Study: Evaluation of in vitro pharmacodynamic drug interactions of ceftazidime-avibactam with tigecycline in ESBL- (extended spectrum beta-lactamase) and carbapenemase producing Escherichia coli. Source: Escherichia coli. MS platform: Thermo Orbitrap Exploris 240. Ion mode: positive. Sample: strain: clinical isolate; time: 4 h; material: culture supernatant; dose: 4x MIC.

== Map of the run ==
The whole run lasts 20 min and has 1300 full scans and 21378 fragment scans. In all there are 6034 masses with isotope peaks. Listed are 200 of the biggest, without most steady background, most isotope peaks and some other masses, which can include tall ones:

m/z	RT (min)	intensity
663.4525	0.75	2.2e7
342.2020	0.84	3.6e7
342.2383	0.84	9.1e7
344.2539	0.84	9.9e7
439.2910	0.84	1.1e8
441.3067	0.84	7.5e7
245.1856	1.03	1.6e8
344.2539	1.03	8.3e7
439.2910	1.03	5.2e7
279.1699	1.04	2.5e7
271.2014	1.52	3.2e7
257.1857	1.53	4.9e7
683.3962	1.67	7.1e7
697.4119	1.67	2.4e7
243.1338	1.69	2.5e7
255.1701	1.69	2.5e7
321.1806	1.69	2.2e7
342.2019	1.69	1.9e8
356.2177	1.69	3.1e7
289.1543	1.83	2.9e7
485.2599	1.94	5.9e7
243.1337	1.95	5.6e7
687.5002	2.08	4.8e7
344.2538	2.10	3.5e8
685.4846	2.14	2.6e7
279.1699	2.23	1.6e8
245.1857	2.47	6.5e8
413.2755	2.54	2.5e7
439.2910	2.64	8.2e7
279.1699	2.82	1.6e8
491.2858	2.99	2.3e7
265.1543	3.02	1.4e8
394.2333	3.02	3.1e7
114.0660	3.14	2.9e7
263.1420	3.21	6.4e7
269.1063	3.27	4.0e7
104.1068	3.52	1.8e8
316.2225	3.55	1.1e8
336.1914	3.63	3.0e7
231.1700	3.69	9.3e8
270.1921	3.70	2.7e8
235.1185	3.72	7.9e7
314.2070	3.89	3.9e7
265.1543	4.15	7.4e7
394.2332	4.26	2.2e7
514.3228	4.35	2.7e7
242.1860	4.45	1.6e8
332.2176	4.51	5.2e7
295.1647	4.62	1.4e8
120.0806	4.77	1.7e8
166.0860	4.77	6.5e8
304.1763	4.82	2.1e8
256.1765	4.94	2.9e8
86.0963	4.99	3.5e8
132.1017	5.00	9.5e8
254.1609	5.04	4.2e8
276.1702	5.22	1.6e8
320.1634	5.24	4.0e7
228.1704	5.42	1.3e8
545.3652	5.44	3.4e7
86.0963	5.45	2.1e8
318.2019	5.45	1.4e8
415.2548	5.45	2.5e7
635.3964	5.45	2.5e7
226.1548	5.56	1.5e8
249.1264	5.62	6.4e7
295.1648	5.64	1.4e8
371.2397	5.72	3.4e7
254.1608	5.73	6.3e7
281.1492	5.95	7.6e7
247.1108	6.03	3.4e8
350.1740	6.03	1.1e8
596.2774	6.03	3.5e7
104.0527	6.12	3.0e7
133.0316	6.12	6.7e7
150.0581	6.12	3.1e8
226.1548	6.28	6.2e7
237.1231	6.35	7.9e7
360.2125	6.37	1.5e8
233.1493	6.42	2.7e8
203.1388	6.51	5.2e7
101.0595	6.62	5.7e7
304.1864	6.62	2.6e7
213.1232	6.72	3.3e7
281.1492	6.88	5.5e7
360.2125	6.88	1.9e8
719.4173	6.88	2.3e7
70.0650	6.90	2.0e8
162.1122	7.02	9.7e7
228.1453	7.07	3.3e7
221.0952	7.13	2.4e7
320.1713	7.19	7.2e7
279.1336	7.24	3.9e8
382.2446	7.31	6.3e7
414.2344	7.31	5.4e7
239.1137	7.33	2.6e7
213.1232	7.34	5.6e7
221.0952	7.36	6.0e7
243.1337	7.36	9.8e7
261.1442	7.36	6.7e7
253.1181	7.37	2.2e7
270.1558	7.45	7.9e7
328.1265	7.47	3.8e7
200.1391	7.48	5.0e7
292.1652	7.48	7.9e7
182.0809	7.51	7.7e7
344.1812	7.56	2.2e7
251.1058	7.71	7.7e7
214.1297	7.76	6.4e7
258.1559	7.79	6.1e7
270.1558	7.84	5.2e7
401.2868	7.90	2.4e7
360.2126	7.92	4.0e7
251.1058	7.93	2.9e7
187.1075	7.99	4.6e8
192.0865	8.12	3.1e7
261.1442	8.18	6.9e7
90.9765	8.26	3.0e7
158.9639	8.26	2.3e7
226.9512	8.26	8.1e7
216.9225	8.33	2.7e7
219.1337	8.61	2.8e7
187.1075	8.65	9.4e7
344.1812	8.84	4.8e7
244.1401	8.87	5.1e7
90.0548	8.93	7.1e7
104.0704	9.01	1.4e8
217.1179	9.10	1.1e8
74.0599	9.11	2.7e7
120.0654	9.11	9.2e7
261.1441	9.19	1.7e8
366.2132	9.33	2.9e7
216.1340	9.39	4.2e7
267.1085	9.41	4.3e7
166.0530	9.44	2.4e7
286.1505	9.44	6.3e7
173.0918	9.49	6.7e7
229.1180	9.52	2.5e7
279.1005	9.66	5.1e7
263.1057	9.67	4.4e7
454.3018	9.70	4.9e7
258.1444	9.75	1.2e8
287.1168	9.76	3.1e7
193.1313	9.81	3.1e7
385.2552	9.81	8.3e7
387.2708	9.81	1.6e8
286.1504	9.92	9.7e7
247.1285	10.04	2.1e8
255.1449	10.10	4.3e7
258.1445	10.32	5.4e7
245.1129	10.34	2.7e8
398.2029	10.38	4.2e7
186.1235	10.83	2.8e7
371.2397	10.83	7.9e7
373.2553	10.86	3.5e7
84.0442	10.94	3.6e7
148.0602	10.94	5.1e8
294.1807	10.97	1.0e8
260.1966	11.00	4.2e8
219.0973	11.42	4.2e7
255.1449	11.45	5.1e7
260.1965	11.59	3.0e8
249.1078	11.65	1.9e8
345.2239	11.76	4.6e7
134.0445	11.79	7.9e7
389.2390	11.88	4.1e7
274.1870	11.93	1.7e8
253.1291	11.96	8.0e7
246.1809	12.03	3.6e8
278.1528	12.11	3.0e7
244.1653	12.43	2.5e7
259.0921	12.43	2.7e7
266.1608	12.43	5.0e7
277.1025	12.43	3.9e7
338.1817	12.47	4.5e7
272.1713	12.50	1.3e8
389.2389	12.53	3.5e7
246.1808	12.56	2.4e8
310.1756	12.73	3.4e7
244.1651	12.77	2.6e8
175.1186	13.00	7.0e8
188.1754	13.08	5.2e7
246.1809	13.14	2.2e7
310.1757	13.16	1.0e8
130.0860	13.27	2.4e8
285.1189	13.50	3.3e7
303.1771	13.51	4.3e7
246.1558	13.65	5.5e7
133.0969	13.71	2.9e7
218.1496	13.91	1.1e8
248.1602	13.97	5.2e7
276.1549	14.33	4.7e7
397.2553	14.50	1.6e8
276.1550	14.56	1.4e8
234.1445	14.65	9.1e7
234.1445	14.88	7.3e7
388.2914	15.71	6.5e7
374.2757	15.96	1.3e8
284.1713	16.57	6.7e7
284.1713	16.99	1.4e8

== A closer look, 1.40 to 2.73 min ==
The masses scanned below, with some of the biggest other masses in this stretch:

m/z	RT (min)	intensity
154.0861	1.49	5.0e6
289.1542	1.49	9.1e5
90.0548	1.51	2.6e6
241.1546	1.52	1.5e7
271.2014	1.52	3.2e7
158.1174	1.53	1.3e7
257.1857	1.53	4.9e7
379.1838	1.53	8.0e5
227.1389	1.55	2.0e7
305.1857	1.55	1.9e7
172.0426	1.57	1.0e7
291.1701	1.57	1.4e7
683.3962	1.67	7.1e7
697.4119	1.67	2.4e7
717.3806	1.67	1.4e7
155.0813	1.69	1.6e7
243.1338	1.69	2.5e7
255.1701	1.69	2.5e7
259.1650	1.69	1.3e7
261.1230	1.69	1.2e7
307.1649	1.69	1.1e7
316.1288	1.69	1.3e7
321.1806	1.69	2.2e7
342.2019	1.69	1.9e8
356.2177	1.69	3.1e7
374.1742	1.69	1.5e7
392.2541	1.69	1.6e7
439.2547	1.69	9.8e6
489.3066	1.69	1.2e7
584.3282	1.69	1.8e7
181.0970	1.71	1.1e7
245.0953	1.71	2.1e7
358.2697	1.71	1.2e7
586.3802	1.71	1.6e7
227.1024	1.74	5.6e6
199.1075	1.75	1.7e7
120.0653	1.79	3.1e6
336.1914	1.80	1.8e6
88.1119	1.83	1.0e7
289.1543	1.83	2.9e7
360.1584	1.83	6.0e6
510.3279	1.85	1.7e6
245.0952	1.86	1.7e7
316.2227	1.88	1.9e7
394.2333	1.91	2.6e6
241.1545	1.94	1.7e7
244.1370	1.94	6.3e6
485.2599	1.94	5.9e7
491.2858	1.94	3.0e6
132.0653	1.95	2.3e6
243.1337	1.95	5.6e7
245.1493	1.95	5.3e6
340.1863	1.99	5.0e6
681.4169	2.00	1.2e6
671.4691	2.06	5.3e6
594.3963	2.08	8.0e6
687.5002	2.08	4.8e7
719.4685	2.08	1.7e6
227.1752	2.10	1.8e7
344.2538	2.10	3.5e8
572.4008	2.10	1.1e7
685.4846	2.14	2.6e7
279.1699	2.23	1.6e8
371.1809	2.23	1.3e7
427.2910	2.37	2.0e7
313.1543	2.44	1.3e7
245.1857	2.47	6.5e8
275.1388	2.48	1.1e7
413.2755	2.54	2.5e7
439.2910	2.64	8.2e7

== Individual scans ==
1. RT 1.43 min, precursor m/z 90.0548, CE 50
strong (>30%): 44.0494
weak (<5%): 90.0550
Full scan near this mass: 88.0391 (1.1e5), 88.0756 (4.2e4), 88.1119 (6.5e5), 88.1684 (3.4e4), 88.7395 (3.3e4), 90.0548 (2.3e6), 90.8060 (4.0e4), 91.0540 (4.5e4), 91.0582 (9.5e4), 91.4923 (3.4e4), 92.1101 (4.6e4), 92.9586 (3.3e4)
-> The ion is C3H8NO2+.
Chance of each structure for C3H7NO2 [M+H]+:
  Alanine, CC(N)C(=O)O: 0.05
  beta-Alanine, NCCC(=O)O: 0.05
  Sarcosine, CNCC(=O)O: 0.05
  something else: 0.85
Peak assignments:
  90.0550 = C3H8NO2+ precursor
  44.0494 = C2H6N+ loss of CH2O2

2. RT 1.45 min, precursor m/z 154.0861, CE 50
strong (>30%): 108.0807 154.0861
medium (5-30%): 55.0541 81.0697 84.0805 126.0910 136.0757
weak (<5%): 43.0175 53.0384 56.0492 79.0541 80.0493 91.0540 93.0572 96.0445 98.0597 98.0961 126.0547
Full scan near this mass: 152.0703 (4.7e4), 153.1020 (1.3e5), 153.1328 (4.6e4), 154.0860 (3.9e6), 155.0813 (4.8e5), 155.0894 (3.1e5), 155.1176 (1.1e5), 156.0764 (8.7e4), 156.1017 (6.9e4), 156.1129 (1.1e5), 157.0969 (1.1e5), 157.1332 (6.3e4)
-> The ion is C8H12NO2+.
Chance of each structure for C8H11NO2 [M+H]+:
  3-pyrrolidin-1-yl-2H-furan-5-one, O=C1C=C(N2CCCC2)CO1: 0.12
  something else: 0.88
Peak assignments:
  154.0861 = C8H12NO2+ precursor
  136.0757 = C8H10NO+ loss of H2O
  126.0910 = C7H12NO+ loss of CO
  126.0547 = C6H8NO2+ loss of C2H4
  108.0807 = C7H10N+ loss of CH2O2
  84.0805 = C5H10N+ loss of C3H2O2
  81.0697 = C6H9+ loss of C2H3NO2
  80.0493 = C5H6N+ loss of C3H6O2
  79.0541 = C6H7+ loss of C2H5NO2
  55.0541 = C4H7+ loss of C4H5NO2

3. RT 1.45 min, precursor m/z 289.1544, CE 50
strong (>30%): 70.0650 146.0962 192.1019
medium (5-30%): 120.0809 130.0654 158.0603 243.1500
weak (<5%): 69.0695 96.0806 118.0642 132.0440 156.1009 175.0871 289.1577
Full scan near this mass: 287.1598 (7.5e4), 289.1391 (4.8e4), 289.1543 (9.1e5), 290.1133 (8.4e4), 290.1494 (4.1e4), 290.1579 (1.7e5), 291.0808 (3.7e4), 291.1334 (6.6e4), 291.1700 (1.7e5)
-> C16H21N2O3+; most likely C16H20N2O3 as [M+H]+. No structure assigned.
Peak assignments:
  289.1577 = C16H21N2O3+ precursor
  192.1019 = C11H14NO2+ loss of C5H7NO
  175.0871 = C10H11N2O+ loss of C6H10O2
  158.0603 = C10H8NO+ loss of C6H13NO2
  146.0962 = C10H12N+ loss of C6H9NO3
  130.0654 = C9H8N+ loss of C7H13NO3
  120.0809 = C8H10N+ loss of C8H11NO3
  118.0642 = C8H8N+ loss of C8H13NO3
  96.0806 = C6H10N+ loss of C10H11NO3
  70.0650 = C4H8N+

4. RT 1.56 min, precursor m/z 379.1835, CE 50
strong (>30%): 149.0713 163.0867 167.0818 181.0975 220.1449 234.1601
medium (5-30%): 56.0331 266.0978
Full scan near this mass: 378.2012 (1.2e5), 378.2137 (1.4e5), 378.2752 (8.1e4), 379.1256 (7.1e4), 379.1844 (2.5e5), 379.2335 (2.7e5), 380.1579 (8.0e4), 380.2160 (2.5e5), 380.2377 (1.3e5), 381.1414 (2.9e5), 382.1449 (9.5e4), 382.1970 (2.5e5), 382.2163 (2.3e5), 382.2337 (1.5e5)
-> C17H28N2NaO6+; most likely C17H28N2O6 as [M+Na]+. No structure assigned. This ion alone may not settle the call. The spectrum may be mixed.
Peak assignments:
  220.1449 = C14H20O2+•
  181.0975 = C9H13N2O2+ loss of C8H15NaO4
  167.0818 = C8H11N2O2+
  163.0867 = C9H11N2O+
  149.0713 = C8H9N2O+

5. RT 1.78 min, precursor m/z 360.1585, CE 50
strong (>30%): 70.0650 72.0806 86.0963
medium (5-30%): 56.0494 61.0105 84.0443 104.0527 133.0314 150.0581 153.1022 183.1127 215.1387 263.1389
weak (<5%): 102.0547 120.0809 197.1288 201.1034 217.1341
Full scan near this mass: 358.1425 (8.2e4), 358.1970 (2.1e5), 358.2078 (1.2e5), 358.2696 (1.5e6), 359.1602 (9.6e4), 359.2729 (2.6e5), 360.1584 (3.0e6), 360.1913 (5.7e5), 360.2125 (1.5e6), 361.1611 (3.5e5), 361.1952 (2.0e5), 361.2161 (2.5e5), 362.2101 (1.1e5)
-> C15H26N3O5S+; most likely C15H25N3O5S as [M+H]+. No structure assigned.
Peak assignments:
  263.1389 = C14H19N2O3+
  215.1387 = C10H19N2O3+ loss of C5H7NO2S
  197.1288 = C10H17N2O2+ loss of C5H9NO3S
  183.1127 = C9H15N2O2+ loss of C6H11NO3S
  153.1022 = C8H13N2O+
  150.0581 = C5H12NO2S+
  133.0314 = C5H9O2S+
  104.0527 = C4H10NS+
  102.0547 = C4H8NO2+
  86.0963 = C5H12N+
  84.0443 = C4H6NO+
  72.0806 = C4H10N+
  70.0650 = C4H8N+
  61.0105 = C2H5S+
  56.0494 = C3H6N+

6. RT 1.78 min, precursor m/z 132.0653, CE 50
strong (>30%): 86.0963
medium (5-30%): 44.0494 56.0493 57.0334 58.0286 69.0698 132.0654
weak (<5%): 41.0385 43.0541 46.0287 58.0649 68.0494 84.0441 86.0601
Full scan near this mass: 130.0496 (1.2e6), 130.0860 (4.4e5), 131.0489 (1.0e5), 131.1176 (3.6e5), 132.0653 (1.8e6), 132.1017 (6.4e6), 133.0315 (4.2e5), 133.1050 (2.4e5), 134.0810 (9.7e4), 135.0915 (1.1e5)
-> The ion is C5H10NO3+. Much of the strong signal is not assigned to this ion. The spectrum may be mixed.

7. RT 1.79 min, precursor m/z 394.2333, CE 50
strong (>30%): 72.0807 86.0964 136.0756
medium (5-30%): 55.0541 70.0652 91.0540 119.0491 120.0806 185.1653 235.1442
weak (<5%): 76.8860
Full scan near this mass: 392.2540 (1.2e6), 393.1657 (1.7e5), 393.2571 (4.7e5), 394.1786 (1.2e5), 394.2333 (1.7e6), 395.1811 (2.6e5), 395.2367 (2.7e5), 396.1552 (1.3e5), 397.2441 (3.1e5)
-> Tentatively Tyr-Val-Leu, CC(C)CC(NC(=O)C(NC(=O)C(N)Cc1ccc(O)cc1)C(C)C)C(=O)O or a related isomer (C20H31N3O5, [M+H]+).
Chance of each structure for C20H31N3O5 [M+H]+:
  Tyr-Val-Leu, CC(C)CC(NC(=O)C(NC(=O)C(N)Cc1ccc(O)cc1)C(C)C)C(=O)O: 0.25
  Tyr-Val-Ile, CCC(C)C(NC(=O)C(NC(=O)C(N)Cc1ccc(O)cc1)C(C)C)C(=O)O: 0.07
  something else: 0.68
Peak assignments:
  235.1442 = C13H19N2O2+ loss of C7H13NO3
  185.1653 = C10H21N2O+
  136.0756 = C8H10NO+
  120.0806 = C8H10N+
  119.0491 = C8H7O+
  91.0540 = C7H7+
  86.0964 = C5H12N+
  72.0807 = C4H10N+
  70.0652 = C4H8N+
  55.0541 = C4H7+

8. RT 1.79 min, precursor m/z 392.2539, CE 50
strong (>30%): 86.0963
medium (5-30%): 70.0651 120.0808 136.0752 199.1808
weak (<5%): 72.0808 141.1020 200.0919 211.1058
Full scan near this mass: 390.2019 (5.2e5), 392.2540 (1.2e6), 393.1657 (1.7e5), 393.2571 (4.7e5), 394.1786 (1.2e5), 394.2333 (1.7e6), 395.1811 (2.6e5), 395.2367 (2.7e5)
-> Tentatively Leu-Leu-Phe, CC(C)CC(N)C(=O)NC(CC(C)C)C(=O)NC(Cc1ccccc1)C(=O)O or a related isomer (C21H33N3O4, [M+H]+). This scan alone may not settle the call.
Chance of each structure for C21H33N3O4 [M+H]+:
  Leu-Leu-Phe, CC(C)CC(N)C(=O)NC(CC(C)C)C(=O)NC(Cc1ccccc1)C(=O)O: 0.19
  Ile-Leu-Phe, CCC(C)C(N)C(=O)NC(CC(C)C)C(=O)NC(Cc1ccccc1)C(=O)O: 0.05
  Leu-Ile-Phe, CCC(C)C(NC(=O)C(N)CC(C)C)C(=O)NC(Cc1ccccc1)C(=O)O: 0.04
  Ile-Ile-Phe, CCC(C)C(N)C(=O)NC(C(=O)NC(Cc1ccccc1)C(=O)O)C(C)CC: 0.03
  something else: 0.69
Peak assignments:
  199.1808 = C11H23N2O+ loss of C10H11NO3
  136.0752 = C8H10NO+
  120.0808 = C8H10N+
  86.0963 = C5H12N+
  70.0651 = C4H8N+

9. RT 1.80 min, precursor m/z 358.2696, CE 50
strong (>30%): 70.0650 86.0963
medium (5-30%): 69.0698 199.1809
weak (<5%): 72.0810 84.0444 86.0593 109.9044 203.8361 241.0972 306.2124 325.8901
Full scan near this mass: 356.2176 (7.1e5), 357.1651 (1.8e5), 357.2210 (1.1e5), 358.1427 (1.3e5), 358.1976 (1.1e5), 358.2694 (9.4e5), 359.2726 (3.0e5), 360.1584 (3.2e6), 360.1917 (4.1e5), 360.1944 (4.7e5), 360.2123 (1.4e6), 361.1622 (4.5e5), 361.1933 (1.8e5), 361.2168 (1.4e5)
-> Tentatively Ile-Ile-Leu, CCC(C)C(N)C(=O)NC(C(=O)NC(CC(C)C)C(=O)O)C(C)CC or a related isomer (C18H35N3O4, [M+H]+).
Peak assignments:
  199.1809 = C11H23N2O+ loss of C7H13NO3
  86.0963 = C5H12N+
  84.0444 = C4H6NO+
  72.0810 = C4H10N+
  70.0650 = C4H8N+
  69.0698 = C5H9+

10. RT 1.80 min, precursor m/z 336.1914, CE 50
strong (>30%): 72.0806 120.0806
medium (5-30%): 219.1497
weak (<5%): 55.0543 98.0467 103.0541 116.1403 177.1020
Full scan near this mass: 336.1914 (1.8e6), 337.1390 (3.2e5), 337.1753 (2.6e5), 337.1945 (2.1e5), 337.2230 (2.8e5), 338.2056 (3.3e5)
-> C17H26N3O4+; most likely C17H25N3O4 as [M+H]+. No structure assigned.
Peak assignments:
  219.1497 = C13H19N2O+ loss of C4H7NO3
  120.0806 = C8H10N+
  72.0806 = C4H10N+

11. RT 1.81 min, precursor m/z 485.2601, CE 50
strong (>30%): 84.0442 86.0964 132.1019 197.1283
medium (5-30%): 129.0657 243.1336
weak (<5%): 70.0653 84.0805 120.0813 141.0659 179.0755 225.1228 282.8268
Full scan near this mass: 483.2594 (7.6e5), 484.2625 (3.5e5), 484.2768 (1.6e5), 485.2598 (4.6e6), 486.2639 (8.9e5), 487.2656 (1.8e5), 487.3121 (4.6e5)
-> Tentative composition C22H37N4O8+.
Peak assignments:
  243.1336 = C11H19N2O4+
  197.1283 = C10H17N2O2+
  141.0659 = C6H9N2O2+
  132.1019 = C6H14NO2+
  129.0657 = C5H9N2O2+
  86.0964 = C5H12N+
  84.0442 = C4H6NO+
  70.0653 = C4H8N+

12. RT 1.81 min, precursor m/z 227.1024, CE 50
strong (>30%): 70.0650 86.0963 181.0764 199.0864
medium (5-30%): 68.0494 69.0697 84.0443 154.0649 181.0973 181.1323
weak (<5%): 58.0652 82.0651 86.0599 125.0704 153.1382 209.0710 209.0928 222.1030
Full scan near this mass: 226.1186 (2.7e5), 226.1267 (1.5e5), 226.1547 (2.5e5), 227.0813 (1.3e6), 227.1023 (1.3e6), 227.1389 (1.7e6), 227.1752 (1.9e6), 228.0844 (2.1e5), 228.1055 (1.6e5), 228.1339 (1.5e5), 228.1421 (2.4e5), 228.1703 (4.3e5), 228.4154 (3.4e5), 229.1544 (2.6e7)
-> C10H15N2O4+; most likely C10H14N2O4 as [M+H]+. No structure assigned. Likely class: Carboxylic acids and derivatives. The spectrum may be mixed.
Peak assignments:
  181.0973 = C9H13N2O2+ loss of CH2O2
  125.0704 = C6H9N2O+ loss of C4H6O3
  86.0963 = C5H12N+ loss of C5H3NO4
  84.0443 = C4H6NO+ loss of C6H9NO3
  70.0650 = C4H8N+ loss of C6H7NO4
  69.0697 = C5H9+ loss of C5H6N2O4
  68.0494 = C4H6N+ loss of C6H9NO4

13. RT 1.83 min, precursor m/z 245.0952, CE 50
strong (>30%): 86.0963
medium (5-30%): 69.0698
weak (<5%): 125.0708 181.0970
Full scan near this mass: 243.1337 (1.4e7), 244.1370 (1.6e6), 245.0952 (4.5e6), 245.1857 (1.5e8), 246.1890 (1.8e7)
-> C10H17N2O3S+; most likely C10H16N2O3S as [M+H]+. No structure assigned. Likely class: Carboxylic acids and derivatives. The spectrum may be mixed.
Chance of each structure for C10H16N2O3S [M+H]+:
  Cyclo(L-Pro-OMet), C[S+]([O-])CCC1NC(=O)C2CCCN2C1=O: 0.15
  something else: 0.85
Peak assignments:
  86.0963 = C5H12N+ loss of C5H5NO3S
  69.0698 = C5H9+ loss of C5H8N2O3S

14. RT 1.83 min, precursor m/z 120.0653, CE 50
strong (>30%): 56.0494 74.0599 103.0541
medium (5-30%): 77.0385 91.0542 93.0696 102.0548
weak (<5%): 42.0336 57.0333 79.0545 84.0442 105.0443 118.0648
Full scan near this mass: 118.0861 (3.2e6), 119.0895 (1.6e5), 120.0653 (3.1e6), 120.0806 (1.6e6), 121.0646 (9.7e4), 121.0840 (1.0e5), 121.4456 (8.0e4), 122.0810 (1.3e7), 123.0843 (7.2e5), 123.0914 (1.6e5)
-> The ion is C4H10NO3+.

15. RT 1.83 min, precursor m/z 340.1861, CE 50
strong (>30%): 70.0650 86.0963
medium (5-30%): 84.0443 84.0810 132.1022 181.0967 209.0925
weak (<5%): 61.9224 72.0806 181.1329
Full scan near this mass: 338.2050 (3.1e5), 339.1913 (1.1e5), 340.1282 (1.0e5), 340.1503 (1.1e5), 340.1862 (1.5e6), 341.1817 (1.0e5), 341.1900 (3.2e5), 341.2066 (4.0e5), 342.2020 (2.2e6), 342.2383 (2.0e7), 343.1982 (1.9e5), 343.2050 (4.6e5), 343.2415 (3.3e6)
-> Tentatively CCC(C)C(NC(=O)C1CCC(=O)N1)C(=O)N1CCCC1C(=O)O or a related isomer (C16H25N3O5, [M+H]+).
Chance of each structure for C16H25N3O5 [M+H]+:
  CCC(C)C(NC(=O)C1CCC(=O)N1)C(=O)N1CCCC1C(=O)O: 0.06
  CC(C)CC(NC(=O)C1CCCN1C(=O)C1CCC(=O)N1)C(=O)O (in silico): 0.03
  CCC(C)C(NC(=O)C1CCCN1C(=O)C1CCC(=O)N1)C(=O)O (in silico): 0.03
  something else: 0.88
Peak assignments:
  209.0925 = C10H13N2O3+ loss of C6H13NO2
  181.0967 = C9H13N2O2+ loss of C7H13NO3
  132.1022 = C6H14NO2+
  86.0963 = C5H12N+
  84.0810 = C5H10N+
  84.0443 = C4H6NO+
  70.0650 = C4H8N+

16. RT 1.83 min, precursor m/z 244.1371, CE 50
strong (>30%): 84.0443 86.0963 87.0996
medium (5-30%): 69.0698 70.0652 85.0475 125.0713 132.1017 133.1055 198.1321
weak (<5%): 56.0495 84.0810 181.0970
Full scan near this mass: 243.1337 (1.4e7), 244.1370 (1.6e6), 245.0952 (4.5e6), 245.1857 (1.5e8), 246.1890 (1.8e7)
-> The ion is C11H19N2O4+. The selected precursor is its M+1 isotope peak.

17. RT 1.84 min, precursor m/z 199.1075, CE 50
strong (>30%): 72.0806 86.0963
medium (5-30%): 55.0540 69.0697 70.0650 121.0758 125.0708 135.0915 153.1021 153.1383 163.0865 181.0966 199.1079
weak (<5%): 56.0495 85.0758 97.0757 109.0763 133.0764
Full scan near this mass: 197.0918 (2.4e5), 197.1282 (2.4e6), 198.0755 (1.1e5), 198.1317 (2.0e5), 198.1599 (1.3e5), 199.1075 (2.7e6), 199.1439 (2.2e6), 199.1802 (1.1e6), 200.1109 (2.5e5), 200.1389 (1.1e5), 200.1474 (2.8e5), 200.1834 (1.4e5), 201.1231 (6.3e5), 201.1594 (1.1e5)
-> C9H15N2O3+; most likely C9H14N2O3 as [M+H]+. No structure assigned. The spectrum may be mixed.
Peak assignments:
  199.1079 = C9H15N2O3+ precursor
  181.0966 = C9H13N2O2+ loss of H2O
  163.0865 = C9H11N2O+ loss of 2 H2O
  153.1021 = C8H13N2O+ loss of CH2O2
  135.0915 = C8H11N2+ loss of CH2O2 + H2O
  125.0708 = C6H9N2O+ loss of C3H6O2
  121.0758 = C7H9N2+ loss of C2H6O3
  97.0757 = C5H9N2+ loss of C4H6O3
  86.0963 = C5H12N+ loss of C4H3NO3
  72.0806 = C4H10N+ loss of C5H5NO3
  70.0650 = C4H8N+ loss of C5H7NO3
  69.0697 = C5H9+ loss of C4H6N2O3
  55.0540 = C4H7+ loss of C5H8N2O3

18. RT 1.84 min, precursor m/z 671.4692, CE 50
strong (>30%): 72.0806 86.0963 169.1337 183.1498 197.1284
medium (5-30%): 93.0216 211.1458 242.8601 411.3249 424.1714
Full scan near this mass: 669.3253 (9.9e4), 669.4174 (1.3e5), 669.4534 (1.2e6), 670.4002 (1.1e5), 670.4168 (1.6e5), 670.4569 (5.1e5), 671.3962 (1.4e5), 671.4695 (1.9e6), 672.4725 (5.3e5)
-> Fragments with one fitting formula: 169.1337 C9H17N2O+, 86.0963 C5H12N+, 72.0806 C4H10N+. Commonly read as 86.0963 (leucine or isoleucine immonium), though other structures fit.

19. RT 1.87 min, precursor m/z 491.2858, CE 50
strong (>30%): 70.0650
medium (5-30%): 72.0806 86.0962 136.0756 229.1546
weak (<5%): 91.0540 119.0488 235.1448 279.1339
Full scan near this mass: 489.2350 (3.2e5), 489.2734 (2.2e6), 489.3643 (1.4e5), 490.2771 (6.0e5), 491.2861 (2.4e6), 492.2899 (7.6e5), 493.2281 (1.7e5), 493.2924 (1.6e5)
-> C25H39N4O6+; most likely C25H38N4O6 as [M+H]+. No structure assigned.
Chance of each structure for C25H38N4O6 [M+H]+:
  tyrosyl-l-valyl-l-prolyl-l-leucine, CC(C)CC(NC(=O)C1CCCN1C(=O)C(NC(=O)C(N)Cc1ccc(O)cc1)C(C)C)C(=O)O: 0.18
  CCC(C)C(NC(=O)C1CCCN1C(=O)C(NC(=O)C(N)Cc1ccc(O)cc1)C(C)C)C(=O)O (in silico): 0.03
  something else: 0.79
Peak assignments:
  229.1546 = C11H21N2O3+
  136.0756 = C8H10NO+
  86.0962 = C5H12N+
  72.0806 = C4H10N+
  70.0650 = C4H8N+

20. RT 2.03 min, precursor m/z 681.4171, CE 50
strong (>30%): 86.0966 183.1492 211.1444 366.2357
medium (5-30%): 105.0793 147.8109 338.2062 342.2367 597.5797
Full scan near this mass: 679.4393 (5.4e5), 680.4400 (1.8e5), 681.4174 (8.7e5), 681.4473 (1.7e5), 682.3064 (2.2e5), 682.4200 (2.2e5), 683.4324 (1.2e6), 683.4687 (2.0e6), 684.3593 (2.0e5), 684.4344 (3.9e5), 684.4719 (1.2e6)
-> Fragments with one fitting formula: 86.0966 C5H12N+. Commonly read as 86.0966 (leucine or isoleucine immonium), though other structures fit.

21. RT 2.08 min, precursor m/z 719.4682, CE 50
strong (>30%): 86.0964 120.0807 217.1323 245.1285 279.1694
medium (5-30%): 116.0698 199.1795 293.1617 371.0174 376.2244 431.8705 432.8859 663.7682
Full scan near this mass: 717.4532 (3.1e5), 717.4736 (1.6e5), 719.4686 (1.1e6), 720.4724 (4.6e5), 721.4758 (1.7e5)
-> Fragments with one fitting formula: 120.0807 C8H10N+, 86.0964 C5H12N+. Commonly read as 120.0807 (phenylalanine immonium), 86.0964 (leucine or isoleucine immonium), though other structures fit.

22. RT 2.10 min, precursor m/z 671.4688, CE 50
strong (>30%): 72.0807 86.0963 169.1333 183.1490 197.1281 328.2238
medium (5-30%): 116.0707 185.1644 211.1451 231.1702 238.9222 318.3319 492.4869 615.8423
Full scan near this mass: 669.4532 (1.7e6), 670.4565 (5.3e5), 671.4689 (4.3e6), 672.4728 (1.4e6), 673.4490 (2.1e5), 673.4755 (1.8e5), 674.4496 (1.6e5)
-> Tentative formulas, best first: C33H63N6O8+, score 0.31. Fragments with one fitting formula: 169.1333 C9H17N2O+, 116.0707 C5H10NO2+, 86.0963 C5H12N+, 72.0807 C4H10N+. Commonly read as 86.0963 (leucine or isoleucine immonium), though other structures fit.

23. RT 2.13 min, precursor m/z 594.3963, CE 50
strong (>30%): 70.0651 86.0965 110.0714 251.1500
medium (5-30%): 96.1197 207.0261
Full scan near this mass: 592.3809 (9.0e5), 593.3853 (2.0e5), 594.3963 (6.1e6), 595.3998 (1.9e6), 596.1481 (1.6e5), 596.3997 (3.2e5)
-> Tentative composition C29H52N7O6+.
Peak assignments:
  251.1500 = C12H19N4O2+
  110.0714 = C5H8N3+
  86.0965 = C5H12N+
  70.0651 = C4H8N+

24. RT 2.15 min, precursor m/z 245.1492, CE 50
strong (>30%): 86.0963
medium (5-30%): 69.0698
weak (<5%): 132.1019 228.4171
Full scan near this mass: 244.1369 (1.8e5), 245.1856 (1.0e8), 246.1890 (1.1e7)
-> C11H21N2O4+; most likely C11H20N2O4 as [M+H]+. No structure assigned. The spectrum may be mixed.
Peak assignments:
  86.0963 = C5H12N+ loss of C6H9NO4
  69.0698 = C5H9+ loss of C6H12N2O4

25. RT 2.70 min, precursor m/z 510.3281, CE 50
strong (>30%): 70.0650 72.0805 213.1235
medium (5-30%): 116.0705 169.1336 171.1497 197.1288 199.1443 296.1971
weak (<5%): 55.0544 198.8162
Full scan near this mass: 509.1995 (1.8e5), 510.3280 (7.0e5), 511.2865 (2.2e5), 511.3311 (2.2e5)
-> C25H44N5O6+; most likely C25H43N5O6 as [M+H]+. No structure assigned. Likely class: Polypeptides.
Chance of each structure for C25H43N5O6 [M+H]+:
  CC(C)C(N)C(=O)NC(C(=O)NC(C(=O)N1CCCC1C(=O)N1CCCC1C(=O)O)C(C)C)C(C)C: 0.53
  something else: 0.47
Peak assignments:
  296.1971 = C15H26N3O3+
  213.1235 = C10H17N2O3+
  199.1443 = C10H19N2O2+
  197.1288 = C10H17N2O2+
  171.1497 = C9H19N2O+
  169.1336 = C9H17N2O+
  116.0705 = C5H10NO2+
  72.0805 = C4H10N+
  70.0650 = C4H8N+
  55.0544 = C4H7+

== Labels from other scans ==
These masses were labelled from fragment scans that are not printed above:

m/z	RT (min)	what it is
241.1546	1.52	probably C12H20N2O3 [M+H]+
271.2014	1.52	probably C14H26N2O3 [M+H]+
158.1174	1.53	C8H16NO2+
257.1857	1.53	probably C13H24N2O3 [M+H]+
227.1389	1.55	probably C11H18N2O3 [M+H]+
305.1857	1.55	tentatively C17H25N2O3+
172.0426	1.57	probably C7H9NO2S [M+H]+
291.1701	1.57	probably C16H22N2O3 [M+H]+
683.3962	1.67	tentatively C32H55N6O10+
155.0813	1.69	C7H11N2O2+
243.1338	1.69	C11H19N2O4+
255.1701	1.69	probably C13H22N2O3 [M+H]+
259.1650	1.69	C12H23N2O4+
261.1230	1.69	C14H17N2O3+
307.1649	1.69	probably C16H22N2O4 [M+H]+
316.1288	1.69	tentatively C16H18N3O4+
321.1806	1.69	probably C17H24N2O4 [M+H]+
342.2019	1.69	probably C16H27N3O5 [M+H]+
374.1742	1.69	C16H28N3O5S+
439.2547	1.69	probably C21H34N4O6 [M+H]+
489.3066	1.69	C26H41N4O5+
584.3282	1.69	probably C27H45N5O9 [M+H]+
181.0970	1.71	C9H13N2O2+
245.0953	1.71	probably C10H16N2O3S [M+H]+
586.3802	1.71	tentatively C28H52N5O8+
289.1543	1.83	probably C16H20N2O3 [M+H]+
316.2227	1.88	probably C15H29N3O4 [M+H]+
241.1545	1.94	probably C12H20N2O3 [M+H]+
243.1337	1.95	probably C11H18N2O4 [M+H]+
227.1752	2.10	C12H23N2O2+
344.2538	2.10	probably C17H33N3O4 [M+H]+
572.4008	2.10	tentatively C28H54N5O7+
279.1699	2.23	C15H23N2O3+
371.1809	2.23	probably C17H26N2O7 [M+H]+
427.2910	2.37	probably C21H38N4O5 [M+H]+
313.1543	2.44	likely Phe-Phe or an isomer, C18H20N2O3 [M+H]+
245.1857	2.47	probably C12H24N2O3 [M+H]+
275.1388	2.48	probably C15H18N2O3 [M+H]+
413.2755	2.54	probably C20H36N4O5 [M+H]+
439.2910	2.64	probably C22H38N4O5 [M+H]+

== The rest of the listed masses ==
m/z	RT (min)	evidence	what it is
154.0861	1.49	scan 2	C8H12NO2+
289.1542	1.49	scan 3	probably C16H20N2O3 [M+H]+
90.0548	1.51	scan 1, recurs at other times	C3H8NO2+ (perhaps background, or a peak's tail)
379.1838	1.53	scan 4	probably C17H28N2O6 [M+Na]+ (the spectrum may be mixed)
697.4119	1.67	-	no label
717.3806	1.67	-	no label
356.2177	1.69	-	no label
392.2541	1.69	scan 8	tentatively Leu-Leu-Phe or an isomer, C21H33N3O4 [M+H]+
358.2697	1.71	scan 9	tentatively Ile-Ile-Leu or an isomer, C18H35N3O4 [M+H]+
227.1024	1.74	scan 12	probably C10H14N2O4 [M+H]+ (the spectrum may be mixed)
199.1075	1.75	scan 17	probably C9H14N2O3 [M+H]+ (the spectrum may be mixed)
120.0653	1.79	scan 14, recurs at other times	probably C4H10NO3+ (perhaps background, or a peak's tail)
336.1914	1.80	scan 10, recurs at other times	probably C17H25N3O4 [M+H]+ (perhaps background, or a peak's tail)
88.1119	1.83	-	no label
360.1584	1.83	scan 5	probably C15H25N3O5S [M+H]+
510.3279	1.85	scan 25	probably C25H43N5O6 [M+H]+
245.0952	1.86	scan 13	probably C10H16N2O3S [M+H]+ (the spectrum may be mixed)
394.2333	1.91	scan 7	tentatively Tyr-Val-Leu or an isomer, C20H31N3O5 [M+H]+
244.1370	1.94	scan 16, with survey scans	probably an isotope peak of 243.1337
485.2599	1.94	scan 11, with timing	probably [2M+H]+ of the molecule that gives 243.1337 (C11H18N2O4)
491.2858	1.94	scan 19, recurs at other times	probably C25H38N4O6 [M+H]+ (perhaps background, or a peak's tail)
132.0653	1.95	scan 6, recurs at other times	probably C5H10NO3+ (the spectrum may be mixed) (perhaps background, or a peak's tail)
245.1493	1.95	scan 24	probably C11H20N2O4 [M+H]+ (the spectrum may be mixed)
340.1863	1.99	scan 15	tentatively CCC(C)C(NC(=O)C1CCC(=O)N1)C(=O)N1CCCC1C(=O)O or an isomer, C16H25N3O5 [M+H]+
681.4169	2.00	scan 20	no label
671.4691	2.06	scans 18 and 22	no label
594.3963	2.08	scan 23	tentatively C29H52N7O6+
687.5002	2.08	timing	probably [2M+H]+ of the molecule that gives 344.2538 (C17H33N3O4)
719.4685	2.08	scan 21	no label
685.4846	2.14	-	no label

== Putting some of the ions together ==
- At 1.95 min, 2 masses probably come from one molecule, C11H18N2O4: 243.1337 [M+H]+ and 485.2599 [2M+H]+.
- At 2.10 min, 2 masses probably come from one molecule, C17H33N3O4: 344.2538 [M+H]+ and 687.5002 [2M+H]+.